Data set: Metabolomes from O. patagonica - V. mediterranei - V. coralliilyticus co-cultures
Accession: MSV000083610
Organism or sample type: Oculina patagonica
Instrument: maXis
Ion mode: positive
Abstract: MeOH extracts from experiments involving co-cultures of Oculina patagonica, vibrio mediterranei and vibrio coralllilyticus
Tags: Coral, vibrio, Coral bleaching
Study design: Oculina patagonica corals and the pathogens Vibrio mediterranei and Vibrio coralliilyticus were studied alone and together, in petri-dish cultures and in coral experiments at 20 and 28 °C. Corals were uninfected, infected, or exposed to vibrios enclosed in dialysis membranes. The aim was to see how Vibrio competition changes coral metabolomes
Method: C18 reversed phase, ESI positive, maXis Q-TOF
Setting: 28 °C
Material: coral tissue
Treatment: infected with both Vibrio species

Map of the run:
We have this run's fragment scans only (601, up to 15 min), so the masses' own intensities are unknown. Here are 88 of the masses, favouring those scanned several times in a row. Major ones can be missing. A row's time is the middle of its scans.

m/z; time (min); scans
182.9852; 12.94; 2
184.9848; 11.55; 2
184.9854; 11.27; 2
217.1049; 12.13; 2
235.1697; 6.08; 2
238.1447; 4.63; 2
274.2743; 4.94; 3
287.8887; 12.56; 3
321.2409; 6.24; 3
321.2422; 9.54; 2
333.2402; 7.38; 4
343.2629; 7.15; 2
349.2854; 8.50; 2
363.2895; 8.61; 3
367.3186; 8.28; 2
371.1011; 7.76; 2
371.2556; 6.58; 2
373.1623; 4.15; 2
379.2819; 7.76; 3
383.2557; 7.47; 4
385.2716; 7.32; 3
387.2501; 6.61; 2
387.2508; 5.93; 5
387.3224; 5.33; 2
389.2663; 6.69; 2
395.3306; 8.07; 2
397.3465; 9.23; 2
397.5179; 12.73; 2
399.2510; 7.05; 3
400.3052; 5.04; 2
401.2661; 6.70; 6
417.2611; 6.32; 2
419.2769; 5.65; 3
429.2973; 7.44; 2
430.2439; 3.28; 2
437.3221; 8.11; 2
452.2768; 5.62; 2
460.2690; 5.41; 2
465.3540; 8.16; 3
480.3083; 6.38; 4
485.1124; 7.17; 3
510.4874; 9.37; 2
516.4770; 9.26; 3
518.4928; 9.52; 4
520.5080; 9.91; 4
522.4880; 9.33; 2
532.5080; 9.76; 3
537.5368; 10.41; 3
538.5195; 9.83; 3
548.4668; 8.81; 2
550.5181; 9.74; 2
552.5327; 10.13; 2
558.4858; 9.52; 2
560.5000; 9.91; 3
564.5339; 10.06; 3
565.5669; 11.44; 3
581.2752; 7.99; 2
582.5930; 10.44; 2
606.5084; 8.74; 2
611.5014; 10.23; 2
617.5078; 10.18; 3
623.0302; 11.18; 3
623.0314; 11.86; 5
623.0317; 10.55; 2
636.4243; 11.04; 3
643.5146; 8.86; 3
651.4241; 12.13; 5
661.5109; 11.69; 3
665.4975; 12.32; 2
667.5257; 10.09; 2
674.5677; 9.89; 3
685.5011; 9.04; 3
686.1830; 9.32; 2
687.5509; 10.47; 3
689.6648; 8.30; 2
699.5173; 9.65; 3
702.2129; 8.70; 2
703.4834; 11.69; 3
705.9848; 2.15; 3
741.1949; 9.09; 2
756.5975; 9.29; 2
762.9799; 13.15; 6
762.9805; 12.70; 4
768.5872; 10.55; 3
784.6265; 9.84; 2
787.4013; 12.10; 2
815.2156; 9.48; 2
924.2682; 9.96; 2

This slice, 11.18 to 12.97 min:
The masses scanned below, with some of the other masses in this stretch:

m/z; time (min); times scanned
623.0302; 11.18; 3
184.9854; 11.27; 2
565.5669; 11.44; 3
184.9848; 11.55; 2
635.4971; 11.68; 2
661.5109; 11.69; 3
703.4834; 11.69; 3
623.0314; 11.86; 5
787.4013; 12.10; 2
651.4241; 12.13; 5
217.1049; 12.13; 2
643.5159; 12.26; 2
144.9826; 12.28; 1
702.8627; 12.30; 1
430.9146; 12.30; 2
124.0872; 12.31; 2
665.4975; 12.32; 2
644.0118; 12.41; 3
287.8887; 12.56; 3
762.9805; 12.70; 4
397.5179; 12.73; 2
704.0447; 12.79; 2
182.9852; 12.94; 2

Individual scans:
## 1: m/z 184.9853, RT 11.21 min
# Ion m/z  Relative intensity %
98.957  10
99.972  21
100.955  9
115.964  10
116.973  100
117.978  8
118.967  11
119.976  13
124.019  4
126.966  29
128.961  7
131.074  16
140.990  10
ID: Likely inorganic or metal-containing ion. Estimated probability 0.80.

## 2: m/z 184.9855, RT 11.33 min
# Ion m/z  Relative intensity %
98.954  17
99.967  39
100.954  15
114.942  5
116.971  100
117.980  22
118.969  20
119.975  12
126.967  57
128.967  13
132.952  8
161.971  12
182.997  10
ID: Likely inorganic or metal-containing ion. Estimated probability 0.80.

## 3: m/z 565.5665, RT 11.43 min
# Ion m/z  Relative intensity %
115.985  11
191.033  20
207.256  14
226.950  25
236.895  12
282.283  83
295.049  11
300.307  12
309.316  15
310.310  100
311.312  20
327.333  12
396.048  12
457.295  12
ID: Best ion formula, uncertain: C36H73N2O2+. Much of the strong signal is not assigned to this ion.

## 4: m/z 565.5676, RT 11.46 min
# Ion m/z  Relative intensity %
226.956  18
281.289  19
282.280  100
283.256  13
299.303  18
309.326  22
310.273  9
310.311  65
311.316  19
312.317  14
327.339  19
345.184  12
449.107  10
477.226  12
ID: Best ion formula, uncertain: C36H73N2O2+. Estimated probability 0.58.
Ranked candidates for C36H72N2O2 [M+H]+:
N-[2-(hexadecanoylamino)ethyl]octadecanamide, CCCCCCCCCCCCCCCCCC(=O)NCCNC(=O)CCCCCCCCCCCCCCC, p=20%
N-[4-(hexadecanoylamino)butyl]hexadecanamide, CCCCCCCCCCCCCCCC(=O)NCCCCNC(=O)CCCCCCCCCCCCCCC, p=8%
none of these, p=72%
Peaks:
m/z 282.280 C18H36NO+
m/z 299.303 C18H39N2O+
m/z 309.326 C20H41N2+
m/z 310.273 C19H36NO2+
m/z 310.311 C20H40NO+
m/z 327.339 C20H43N2O+

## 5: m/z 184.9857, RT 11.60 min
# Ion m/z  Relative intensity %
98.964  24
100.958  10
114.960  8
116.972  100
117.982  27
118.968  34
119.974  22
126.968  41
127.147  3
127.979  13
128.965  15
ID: Likely inorganic or metal-containing ion. Estimated probability 0.80.

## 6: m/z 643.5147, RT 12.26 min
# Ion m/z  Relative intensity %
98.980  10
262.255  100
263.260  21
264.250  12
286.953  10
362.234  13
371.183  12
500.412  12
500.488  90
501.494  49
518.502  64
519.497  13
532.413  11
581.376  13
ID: Best ion formula, uncertain: C36H72N2O5P+. Estimated probability 0.52.
Ranked candidates for C36H71N2O5P [M+H]+:
CCCCCCCCCC=CCCC=CC(O)C(COP(=O)(O)CCN)NC(=O)CCCCCCCCCCCCCCC, p=15%
none of these, p=85%
Peaks:
m/z 262.255 C18H32N+
m/z 532.413 C29H59NO5P+

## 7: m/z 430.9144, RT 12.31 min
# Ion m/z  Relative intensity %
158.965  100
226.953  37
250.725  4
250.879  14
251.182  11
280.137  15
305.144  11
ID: Likely salt cluster ion. A better scan would help confirm this. Estimated probability 0.78.

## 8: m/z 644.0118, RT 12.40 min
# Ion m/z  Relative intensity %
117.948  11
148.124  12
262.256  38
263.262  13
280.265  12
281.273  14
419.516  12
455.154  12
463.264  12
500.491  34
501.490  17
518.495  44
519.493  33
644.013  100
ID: No annotation.

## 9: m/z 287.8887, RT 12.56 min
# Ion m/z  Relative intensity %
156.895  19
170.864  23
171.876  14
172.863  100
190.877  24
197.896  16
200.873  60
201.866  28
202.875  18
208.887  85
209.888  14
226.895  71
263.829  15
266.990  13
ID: Best ion formula, uncertain: C4H5Cl2KNO5S+. A better scan would help confirm this.

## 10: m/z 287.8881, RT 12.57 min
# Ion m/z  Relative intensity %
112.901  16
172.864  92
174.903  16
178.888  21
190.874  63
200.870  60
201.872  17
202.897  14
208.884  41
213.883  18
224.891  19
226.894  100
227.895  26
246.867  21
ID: Best ion formula, uncertain: C4H5Cl2KNO5S+. A better scan would help confirm this.

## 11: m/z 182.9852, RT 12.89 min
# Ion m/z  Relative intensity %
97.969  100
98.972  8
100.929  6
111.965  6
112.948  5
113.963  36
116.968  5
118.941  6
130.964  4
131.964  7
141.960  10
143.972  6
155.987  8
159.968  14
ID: Likely inorganic or metal-containing ion. Estimated probability 0.80.

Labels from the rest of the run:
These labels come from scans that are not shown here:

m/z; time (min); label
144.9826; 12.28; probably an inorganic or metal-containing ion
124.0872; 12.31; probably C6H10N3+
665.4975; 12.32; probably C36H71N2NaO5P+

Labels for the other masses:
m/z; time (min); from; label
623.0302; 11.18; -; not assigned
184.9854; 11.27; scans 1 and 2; probably an inorganic or metal-containing ion
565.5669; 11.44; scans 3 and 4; tentatively C36H73N2O2+ (the spectrum may be mixed)
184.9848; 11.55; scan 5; probably an inorganic or metal-containing ion
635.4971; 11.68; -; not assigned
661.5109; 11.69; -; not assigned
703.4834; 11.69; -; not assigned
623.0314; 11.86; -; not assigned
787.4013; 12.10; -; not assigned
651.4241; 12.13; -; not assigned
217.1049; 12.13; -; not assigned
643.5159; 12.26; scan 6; tentatively C36H72N2O5P+
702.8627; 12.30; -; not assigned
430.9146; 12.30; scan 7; probably a salt cluster ion
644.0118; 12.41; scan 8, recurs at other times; not assigned (perhaps background, or a peak's tail)
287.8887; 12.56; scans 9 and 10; tentatively C4H5Cl2KNO5S+
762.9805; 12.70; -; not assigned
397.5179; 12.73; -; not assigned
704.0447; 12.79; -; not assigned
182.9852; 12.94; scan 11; probably an inorganic or metal-containing ion